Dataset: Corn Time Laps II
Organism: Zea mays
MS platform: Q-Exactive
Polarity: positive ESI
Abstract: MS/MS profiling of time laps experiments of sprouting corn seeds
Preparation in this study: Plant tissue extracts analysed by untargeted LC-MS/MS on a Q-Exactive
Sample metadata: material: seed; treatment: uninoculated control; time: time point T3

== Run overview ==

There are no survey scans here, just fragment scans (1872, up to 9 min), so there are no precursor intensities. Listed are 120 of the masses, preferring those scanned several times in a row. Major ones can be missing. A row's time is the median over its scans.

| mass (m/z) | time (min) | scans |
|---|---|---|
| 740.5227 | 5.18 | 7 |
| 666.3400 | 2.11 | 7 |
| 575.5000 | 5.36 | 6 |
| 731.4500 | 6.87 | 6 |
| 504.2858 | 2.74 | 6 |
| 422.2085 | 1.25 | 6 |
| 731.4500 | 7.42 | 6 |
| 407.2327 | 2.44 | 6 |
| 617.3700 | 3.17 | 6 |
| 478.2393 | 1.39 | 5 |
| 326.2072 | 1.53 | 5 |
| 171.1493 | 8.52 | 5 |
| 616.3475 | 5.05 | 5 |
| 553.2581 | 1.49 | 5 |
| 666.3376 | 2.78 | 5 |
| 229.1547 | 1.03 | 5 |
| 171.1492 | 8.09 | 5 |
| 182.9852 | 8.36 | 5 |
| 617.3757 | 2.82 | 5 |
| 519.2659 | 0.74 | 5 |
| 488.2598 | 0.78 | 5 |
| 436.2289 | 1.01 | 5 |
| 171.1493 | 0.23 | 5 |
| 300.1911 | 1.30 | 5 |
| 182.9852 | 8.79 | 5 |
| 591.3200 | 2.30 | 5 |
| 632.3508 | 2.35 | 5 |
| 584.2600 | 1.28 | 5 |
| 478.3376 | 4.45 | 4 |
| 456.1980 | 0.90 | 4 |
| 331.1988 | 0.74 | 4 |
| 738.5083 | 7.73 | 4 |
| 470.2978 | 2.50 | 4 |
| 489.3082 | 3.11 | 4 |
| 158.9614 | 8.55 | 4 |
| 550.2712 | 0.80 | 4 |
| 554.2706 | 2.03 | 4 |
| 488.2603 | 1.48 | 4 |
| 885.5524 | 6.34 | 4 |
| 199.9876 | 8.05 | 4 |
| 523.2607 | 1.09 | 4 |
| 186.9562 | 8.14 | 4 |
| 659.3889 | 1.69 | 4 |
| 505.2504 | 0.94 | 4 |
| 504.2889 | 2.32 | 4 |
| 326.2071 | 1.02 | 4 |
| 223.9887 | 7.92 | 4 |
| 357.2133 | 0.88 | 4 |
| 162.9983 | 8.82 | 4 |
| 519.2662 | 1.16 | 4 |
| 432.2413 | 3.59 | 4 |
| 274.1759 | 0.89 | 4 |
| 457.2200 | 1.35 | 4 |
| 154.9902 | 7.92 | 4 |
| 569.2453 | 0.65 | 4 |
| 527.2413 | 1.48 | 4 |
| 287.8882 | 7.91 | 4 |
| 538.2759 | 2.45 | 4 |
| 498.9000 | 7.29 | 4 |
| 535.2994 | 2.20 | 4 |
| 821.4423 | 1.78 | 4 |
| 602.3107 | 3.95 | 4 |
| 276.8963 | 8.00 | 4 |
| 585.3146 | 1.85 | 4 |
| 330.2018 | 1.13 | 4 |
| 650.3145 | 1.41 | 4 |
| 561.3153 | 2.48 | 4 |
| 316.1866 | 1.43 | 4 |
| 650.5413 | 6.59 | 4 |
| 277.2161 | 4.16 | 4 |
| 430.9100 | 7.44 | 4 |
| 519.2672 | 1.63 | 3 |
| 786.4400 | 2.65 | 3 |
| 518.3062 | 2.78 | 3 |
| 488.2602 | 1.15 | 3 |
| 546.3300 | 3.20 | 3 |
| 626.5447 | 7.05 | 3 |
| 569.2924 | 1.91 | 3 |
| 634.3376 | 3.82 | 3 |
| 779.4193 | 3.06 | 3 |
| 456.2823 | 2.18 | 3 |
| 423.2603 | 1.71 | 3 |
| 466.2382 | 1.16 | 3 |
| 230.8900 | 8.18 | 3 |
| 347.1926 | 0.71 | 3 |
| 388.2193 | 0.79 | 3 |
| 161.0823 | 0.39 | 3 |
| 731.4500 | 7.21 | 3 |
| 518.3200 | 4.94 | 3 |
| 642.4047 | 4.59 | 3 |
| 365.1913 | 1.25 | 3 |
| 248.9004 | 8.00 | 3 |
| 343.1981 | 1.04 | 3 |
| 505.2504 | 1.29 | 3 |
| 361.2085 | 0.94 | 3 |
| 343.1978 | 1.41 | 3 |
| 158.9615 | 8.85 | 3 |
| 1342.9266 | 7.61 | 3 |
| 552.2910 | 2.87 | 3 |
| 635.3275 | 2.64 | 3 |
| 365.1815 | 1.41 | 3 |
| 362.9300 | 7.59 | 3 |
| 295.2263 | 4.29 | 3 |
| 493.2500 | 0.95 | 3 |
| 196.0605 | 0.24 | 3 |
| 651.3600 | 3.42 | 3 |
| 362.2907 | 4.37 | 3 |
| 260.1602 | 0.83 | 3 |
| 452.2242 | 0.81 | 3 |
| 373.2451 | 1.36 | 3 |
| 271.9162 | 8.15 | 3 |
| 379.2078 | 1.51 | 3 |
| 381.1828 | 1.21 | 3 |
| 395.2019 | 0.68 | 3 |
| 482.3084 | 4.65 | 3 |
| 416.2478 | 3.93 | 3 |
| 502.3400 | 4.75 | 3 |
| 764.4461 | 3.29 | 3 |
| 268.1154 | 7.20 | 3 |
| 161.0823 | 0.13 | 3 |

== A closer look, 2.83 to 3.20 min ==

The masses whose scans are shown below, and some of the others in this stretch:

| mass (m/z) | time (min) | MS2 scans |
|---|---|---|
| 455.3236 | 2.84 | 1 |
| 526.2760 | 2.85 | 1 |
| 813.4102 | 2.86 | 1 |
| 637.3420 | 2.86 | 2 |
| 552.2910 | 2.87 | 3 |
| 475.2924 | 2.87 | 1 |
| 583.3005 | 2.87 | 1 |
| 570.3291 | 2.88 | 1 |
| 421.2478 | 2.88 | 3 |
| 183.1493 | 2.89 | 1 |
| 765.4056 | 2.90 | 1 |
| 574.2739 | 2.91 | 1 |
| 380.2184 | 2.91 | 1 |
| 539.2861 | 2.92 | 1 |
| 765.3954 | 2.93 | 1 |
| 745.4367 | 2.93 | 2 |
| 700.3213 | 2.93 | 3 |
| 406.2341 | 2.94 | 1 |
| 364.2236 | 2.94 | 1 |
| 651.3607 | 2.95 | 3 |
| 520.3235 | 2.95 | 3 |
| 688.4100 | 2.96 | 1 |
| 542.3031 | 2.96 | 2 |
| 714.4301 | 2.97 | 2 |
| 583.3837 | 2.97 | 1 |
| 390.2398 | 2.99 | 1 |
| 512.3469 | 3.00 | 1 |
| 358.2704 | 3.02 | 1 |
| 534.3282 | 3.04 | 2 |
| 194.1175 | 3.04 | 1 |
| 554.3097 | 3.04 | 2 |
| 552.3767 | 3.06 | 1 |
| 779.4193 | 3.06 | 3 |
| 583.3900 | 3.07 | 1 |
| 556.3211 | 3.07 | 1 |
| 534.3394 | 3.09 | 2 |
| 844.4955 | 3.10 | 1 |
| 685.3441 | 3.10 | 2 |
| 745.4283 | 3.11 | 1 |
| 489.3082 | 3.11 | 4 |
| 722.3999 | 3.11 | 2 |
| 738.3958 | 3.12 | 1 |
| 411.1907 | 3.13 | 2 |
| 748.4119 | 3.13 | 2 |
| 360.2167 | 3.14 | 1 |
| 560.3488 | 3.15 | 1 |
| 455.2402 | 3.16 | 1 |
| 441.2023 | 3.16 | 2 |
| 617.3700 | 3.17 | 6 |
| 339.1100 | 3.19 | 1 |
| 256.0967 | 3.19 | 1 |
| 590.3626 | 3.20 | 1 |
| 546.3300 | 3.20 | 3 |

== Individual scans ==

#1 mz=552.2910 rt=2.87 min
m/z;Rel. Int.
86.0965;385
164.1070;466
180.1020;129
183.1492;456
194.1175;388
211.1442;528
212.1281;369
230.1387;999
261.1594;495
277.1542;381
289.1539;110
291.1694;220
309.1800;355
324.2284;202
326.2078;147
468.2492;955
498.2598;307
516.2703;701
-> Best ion formula, uncertain: C27H42N3O9+. Confidence 0.52.
Assigned peaks:
86.0965 = C5H12N+
164.1070 = C10H14NO+
180.1020 = C10H14NO2+
183.1492 = C10H19N2O+
194.1175 = C11H16NO2+
211.1442 = C11H19N2O2+
212.1281 = C11H18NO3+
230.1387 = C11H20NO4+
261.1594 = C15H21N2O2+
277.1542 = C15H21N2O3+
289.1539 = C16H21N2O3+
291.1694 = C16H23N2O3+
309.1800 = C16H25N2O4+
324.2284 = C17H30N3O3+
326.2078 = C16H28N3O4+
468.2492 = C26H34N3O5+
498.2598 = C27H36N3O6+
516.2703 = C27H38N3O7+

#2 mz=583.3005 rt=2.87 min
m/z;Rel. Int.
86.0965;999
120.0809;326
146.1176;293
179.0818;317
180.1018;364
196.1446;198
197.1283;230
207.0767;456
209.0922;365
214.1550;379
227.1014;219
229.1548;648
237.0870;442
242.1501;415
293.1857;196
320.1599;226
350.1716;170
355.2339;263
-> By mass alone: 120.0809 C8H10N+, 86.0965 C5H12N+.

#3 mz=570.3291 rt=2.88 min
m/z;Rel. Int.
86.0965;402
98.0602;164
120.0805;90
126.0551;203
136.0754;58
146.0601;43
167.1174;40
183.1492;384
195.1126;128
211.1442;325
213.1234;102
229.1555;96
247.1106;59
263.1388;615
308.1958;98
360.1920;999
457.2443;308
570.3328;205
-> Ion C30H44N5O6+, likely [M+H]+ of C30H43N5O6; structure open. Confidence 0.89. Likely class: Polypeptides.
Assigned peaks:
86.0965 = C5H12N+
98.0602 = C5H8NO+
120.0805 = C8H10N+
126.0551 = C6H8NO2+
136.0754 = C8H10NO+
146.0601 = C9H8NO+
167.1174 = C9H15N2O+
183.1492 = C10H19N2O+
195.1126 = C10H15N2O2+
211.1442 = C11H19N2O2+
213.1234 = C10H17N2O3+
229.1555 = C11H21N2O3+
263.1388 = C14H19N2O3+
308.1958 = C16H26N3O3+
360.1920 = C19H26N3O4+
457.2443 = C24H33N4O5+
570.3328 = C30H44N5O6+ (precursor)

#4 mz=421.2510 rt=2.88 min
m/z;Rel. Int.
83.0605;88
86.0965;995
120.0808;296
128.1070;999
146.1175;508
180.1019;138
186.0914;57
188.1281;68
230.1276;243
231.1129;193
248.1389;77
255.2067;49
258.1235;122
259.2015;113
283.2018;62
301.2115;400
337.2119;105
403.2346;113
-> By mass alone: 120.0808 C8H10N+, 86.0965 C5H12N+, 83.0605 C4H7N2+.

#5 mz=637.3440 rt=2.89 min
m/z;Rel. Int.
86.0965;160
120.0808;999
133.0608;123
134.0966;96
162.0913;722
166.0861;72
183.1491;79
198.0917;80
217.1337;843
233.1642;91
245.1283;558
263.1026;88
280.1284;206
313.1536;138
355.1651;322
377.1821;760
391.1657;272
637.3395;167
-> By mass alone: 134.0966 C9H12N+, 120.0808 C8H10N+, 86.0965 C5H12N+.

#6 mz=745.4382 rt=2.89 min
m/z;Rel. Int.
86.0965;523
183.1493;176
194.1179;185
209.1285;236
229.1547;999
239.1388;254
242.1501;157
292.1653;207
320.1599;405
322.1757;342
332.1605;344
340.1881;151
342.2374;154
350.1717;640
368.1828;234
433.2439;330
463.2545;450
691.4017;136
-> By mass alone: 86.0965 C5H12N+.

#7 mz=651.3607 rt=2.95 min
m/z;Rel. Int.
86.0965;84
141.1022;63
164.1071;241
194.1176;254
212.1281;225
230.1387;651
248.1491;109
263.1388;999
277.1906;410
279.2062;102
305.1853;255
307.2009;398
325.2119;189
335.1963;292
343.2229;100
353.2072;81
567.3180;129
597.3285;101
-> Ion C32H51N4O10+, likely [M+H]+ of C32H50N4O10; structure open. A better scan would help confirm this. Confidence 0.77.
Assigned peaks:
86.0965 = C5H12N+
141.1022 = C7H13N2O+
164.1071 = C10H14NO+
194.1176 = C11H16NO2+
212.1281 = C11H18NO3+
230.1387 = C11H20NO4+
248.1491 = C11H22NO5+
263.1388 = C14H19N2O3+
277.1906 = C16H25N2O2+
279.2062 = C16H27N2O2+
305.1853 = C17H25N2O3+
307.2009 = C17H27N2O3+
325.2119 = C17H29N2O4+
335.1963 = C18H27N2O4+
343.2229 = C17H31N2O5+
353.2072 = C18H29N2O5+
597.3285 = C32H45N4O7+

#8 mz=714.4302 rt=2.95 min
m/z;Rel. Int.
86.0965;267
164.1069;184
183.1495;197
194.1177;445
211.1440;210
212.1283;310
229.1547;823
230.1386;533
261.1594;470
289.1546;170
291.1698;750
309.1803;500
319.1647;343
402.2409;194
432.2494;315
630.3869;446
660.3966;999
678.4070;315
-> Mass differences fit 2 H2O to 678.4070, 3 H2O to 660.3966. By mass alone: 86.0965 C5H12N+. Tentative formulas, best first: C39H60N3O9+ 0.09.

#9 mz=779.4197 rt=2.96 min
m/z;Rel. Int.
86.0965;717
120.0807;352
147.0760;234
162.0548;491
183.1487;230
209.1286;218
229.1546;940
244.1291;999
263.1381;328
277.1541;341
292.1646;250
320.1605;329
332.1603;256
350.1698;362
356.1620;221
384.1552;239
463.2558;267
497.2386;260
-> By mass alone: 147.0760 C5H11N2O3+, 120.0807 C8H10N+, 86.0965 C5H12N+.

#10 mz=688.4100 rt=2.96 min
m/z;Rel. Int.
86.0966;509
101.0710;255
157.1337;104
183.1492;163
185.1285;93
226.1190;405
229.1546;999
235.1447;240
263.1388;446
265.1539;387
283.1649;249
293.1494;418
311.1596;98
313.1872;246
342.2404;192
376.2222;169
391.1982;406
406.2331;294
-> By mass alone: 101.0710 C4H9N2O+, 86.0966 C5H12N+.

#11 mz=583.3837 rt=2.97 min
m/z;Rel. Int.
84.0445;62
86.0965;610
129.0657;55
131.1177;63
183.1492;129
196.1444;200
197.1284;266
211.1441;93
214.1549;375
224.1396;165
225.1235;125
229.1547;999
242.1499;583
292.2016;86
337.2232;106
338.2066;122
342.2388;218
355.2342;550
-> Ion C28H51N6O7+, likely [M+H]+ of C28H50N6O7; structure open. Confidence 0.89.
Assigned peaks:
84.0445 = C4H6NO+
86.0965 = C5H12N+
129.0657 = C5H9N2O2+
131.1177 = C6H15N2O+
183.1492 = C10H19N2O+
196.1444 = C10H18N3O+
197.1284 = C10H17N2O2+
211.1441 = C11H19N2O2+
214.1549 = C10H20N3O2+
224.1396 = C11H18N3O2+
225.1235 = C11H17N2O3+
229.1547 = C11H21N2O3+
242.1499 = C11H20N3O3+
292.2016 = C16H26N3O2+
338.2066 = C17H28N3O4+
342.2388 = C17H32N3O4+
355.2342 = C17H31N4O4+

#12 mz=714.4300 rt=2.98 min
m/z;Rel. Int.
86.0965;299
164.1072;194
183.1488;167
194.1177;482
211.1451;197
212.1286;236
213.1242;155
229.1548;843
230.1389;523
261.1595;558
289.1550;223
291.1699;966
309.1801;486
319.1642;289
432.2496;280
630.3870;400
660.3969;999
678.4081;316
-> Mass differences fit 2 H2O to 678.4081, 3 H2O to 660.3969. By mass alone: 86.0965 C5H12N+.

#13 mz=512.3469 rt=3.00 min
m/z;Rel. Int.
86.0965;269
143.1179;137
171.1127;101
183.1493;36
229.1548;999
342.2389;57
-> Ion C25H46N5O6+, likely [M+H]+ of C25H45N5O6; structure open. Confidence 0.99.
Assigned peaks:
86.0965 = C5H12N+
143.1179 = C7H15N2O+
171.1127 = C8H15N2O2+
229.1548 = C11H21N2O3+
342.2389 = C17H32N3O4+

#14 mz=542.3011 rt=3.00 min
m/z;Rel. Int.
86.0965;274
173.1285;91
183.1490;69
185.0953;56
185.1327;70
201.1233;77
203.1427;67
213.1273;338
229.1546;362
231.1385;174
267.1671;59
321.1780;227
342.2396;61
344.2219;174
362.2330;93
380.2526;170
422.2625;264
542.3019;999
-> Ion formula C24H45N3NaO9+; adduct and structure open. A better scan would help confirm this. Confidence 0.90.
Assigned peaks:
86.0965 = C5H12N+
173.1285 = C8H17N2O2+
183.1490 = C10H19N2O+
185.0953 = C13H13O+
185.1327 = C14H17+
201.1233 = C9H17N2O3+
203.1427 = C14H19O+
213.1273 = C15H17O+
229.1546 = C11H21N2O3+
231.1385 = C15H19O2+
267.1671 = C12H24N2NaO3+
321.1780 = C15H26N2NaO4+
362.2330 = C21H32NO4+
380.2526 = C18H35N3NaO4+
542.3019 = C24H45N3NaO9+ (precursor)

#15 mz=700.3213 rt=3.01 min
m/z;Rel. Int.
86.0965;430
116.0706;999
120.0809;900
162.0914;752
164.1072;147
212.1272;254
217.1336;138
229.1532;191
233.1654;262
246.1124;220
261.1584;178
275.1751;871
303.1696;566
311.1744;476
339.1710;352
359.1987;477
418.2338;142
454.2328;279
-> By mass alone: 120.0809 C8H10N+, 116.0706 C5H10NO2+, 86.0965 C5H12N+.

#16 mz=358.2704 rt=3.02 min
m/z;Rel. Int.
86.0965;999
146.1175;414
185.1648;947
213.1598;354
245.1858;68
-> Ion C18H36N3O4+, likely [M+H]+ of C18H35N3O4; structure open. Confidence 0.98. Likely class: Polypeptides.
Assigned peaks:
86.0965 = C5H12N+
146.1175 = C7H16NO2+
185.1648 = C10H21N2O+
213.1598 = C11H21N2O2+
245.1858 = C12H25N2O3+

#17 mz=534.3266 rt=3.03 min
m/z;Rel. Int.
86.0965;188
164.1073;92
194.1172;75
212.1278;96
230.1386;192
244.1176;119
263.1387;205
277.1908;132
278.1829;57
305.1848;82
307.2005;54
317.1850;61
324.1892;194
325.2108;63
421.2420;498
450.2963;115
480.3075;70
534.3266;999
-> Elutes with scan 13, and together they fit one molecule, C25H45N5O6, as [M+H]+ there and [M+Na]+ here. That would make the ion C25H45N5NaO6+.
Assigned peaks:
86.0965 = C5H12N+
164.1073 = C10H14NO+
194.1172 = C11H16NO2+
212.1278 = C11H18NO3+
534.3266 = C25H45N5NaO6+ (precursor)

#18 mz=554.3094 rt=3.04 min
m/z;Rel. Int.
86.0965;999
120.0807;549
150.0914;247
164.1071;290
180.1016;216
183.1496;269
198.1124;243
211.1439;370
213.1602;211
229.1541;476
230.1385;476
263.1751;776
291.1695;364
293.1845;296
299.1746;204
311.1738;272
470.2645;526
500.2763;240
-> Mass differences fit 3 H2O to 500.2763. By mass alone: 120.0807 C8H10N+, 86.0965 C5H12N+.

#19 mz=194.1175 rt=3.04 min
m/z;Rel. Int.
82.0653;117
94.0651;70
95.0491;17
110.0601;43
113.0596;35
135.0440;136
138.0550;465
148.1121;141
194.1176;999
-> Ion C11H16NO2+, likely [M+H]+ of C11H15NO2; structure open. Confidence 0.95.
Assigned peaks:
82.0653 = C5H8N+
94.0651 = C6H8N+
110.0601 = C6H8NO+
113.0596 = C6H9O2+
135.0440 = C8H7O2+
138.0550 = C7H8NO2+
148.1121 = C10H14N+
194.1176 = C11H16NO2+ (precursor)

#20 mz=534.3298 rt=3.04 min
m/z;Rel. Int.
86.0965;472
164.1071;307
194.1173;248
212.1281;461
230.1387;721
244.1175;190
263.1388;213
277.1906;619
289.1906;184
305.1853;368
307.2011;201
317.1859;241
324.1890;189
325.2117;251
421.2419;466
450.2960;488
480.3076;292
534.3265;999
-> Elutes with scan 13, and the two masses fit one molecule, C25H45N5O6, as [M+H]+ there and [M+Na]+ here. So this ion is probably C25H45N5NaO6+.
Assigned peaks:
86.0965 = C5H12N+
164.1071 = C10H14NO+
194.1173 = C11H16NO2+
212.1281 = C11H18NO3+
534.3265 = C25H45N5NaO6+ (precursor)

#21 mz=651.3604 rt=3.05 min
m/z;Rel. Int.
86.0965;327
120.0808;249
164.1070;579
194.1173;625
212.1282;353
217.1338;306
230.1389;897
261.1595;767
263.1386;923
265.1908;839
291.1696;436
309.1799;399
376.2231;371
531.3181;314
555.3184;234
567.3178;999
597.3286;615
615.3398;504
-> Ion C32H51N4O10+, likely [M+H]+ of C32H50N4O10; structure open. Confidence 0.85.
Assigned peaks:
86.0965 = C5H12N+
120.0808 = C8H10N+
164.1070 = C10H14NO+
194.1173 = C11H16NO2+
212.1282 = C11H18NO3+
217.1338 = C13H17N2O+
230.1389 = C11H20NO4+
261.1595 = C15H21N2O2+
263.1386 = C14H19N2O3+
265.1908 = C15H25N2O2+
291.1696 = C16H23N2O3+
309.1799 = C16H25N2O4+
376.2231 = C20H30N3O4+
597.3286 = C32H45N4O7+
615.3398 = C32H47N4O8+

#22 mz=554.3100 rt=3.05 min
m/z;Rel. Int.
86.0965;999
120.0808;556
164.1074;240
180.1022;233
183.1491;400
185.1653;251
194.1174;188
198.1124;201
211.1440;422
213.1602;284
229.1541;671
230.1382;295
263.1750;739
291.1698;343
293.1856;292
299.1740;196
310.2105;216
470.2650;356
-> By mass alone: 120.0808 C8H10N+, 86.0965 C5H12N+.

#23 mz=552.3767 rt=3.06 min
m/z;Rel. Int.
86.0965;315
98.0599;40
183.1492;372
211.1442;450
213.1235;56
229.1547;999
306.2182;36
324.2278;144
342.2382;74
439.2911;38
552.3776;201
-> Ion C28H50N5O6+, likely [M+H]+ of C28H49N5O6; structure open. Confidence 1.00. Likely class: Carboxylic acids and derivatives.
Possible structures for C28H49N5O6 [M+H]+ (probability):
CC(C)CC(N)C(=O)N1CCCC1C(=O)NC(CC(C)C)C(=O)N1CCCC1C(=O)NC(CC(C)C)C(=O)O, p=0.33
CCC(C)C(N)C(=O)N1CCCC1C(=O)NC(C(=O)N1CCCC1C(=O)NC(C(=O)O)C(C)CC)C(C)CC (in silico), p=0.10
something else, p=0.57
Assigned peaks:
86.0965 = C5H12N+
183.1492 = C10H19N2O+
211.1442 = C11H19N2O2+
213.1235 = C10H17N2O3+
229.1547 = C11H21N2O3+
324.2278 = C17H30N3O3+
342.2382 = C17H32N3O4+
552.3776 = C28H50N5O6+ (precursor)

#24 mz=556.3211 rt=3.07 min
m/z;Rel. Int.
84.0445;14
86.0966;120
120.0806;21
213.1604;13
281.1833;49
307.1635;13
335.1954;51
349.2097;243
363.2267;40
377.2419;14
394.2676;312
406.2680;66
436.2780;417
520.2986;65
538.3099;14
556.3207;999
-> Mass differences fit 2 H2O to 520.2986, C6H10O5 to 394.2676. By mass alone: 120.0806 C8H10N+, 86.0966 C5H12N+.

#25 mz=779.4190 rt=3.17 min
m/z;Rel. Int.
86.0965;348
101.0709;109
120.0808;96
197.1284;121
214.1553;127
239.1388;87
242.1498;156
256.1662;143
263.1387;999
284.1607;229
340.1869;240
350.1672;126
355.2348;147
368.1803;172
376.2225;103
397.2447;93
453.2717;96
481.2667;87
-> By mass alone: 120.0808 C8H10N+, 101.0709 C4H9N2O+, 86.0965 C5H12N+.

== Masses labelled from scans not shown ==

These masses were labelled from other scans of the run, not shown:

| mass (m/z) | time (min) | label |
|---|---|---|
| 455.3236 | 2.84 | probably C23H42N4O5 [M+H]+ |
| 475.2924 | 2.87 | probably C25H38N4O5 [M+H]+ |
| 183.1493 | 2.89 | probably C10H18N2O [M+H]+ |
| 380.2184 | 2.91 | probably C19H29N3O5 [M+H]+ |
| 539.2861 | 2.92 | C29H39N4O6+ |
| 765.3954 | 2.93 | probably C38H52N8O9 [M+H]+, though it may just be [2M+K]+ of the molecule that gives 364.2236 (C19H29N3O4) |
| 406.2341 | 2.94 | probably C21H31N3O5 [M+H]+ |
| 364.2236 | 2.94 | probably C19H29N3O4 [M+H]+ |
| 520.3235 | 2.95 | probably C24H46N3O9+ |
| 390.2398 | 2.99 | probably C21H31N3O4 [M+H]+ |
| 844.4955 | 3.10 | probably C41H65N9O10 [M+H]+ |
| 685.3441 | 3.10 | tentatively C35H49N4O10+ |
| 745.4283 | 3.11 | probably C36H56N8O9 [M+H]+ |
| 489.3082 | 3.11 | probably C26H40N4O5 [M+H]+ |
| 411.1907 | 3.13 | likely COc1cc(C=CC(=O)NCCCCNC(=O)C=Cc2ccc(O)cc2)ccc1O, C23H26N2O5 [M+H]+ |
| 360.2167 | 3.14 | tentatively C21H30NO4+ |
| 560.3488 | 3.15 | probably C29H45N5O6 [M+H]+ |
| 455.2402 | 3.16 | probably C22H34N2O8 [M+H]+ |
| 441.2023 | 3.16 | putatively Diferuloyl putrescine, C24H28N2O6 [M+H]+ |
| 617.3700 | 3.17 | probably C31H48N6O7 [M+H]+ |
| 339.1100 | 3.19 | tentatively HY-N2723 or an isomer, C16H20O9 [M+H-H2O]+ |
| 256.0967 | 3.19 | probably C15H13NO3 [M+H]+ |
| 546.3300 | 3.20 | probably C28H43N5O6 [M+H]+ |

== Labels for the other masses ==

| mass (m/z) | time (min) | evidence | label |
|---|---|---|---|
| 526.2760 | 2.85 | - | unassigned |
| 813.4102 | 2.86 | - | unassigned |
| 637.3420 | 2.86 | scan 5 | unassigned |
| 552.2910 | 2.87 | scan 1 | tentatively C27H42N3O9+ |
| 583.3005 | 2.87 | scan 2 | unassigned |
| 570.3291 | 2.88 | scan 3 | probably C30H43N5O6 [M+H]+ |
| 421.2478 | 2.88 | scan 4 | unassigned |
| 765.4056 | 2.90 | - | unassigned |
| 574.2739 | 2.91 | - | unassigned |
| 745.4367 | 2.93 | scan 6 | unassigned |
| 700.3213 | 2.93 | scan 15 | unassigned |
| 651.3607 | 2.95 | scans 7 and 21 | probably C32H50N4O10 [M+H]+ |
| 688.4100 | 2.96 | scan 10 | unassigned |
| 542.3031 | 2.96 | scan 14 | probably C24H45N3NaO9+ |
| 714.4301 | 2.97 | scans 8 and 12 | unassigned |
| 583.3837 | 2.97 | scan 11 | probably C28H50N6O7 [M+H]+ |
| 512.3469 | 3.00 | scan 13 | probably C25H45N5O6 [M+H]+ |
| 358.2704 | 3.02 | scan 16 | probably C18H35N3O4 [M+H]+ |
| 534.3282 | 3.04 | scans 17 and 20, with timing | probably [M+Na]+ of the molecule that gives 512.3469 (C25H45N5O6) |
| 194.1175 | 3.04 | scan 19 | probably C11H15NO2 [M+H]+ |
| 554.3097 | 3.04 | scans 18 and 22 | unassigned |
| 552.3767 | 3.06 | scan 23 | probably C28H49N5O6 [M+H]+ |
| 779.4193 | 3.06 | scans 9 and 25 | unassigned |
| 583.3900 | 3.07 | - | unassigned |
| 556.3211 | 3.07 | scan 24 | unassigned |
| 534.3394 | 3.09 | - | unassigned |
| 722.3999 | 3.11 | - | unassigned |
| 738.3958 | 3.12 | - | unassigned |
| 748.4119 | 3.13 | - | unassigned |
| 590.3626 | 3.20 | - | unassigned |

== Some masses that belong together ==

- At 3.00 min, 2 masses probably come from one molecule, C25H45N5O6: 512.3469 [M+H]+ and 534.3282 [M+Na]+.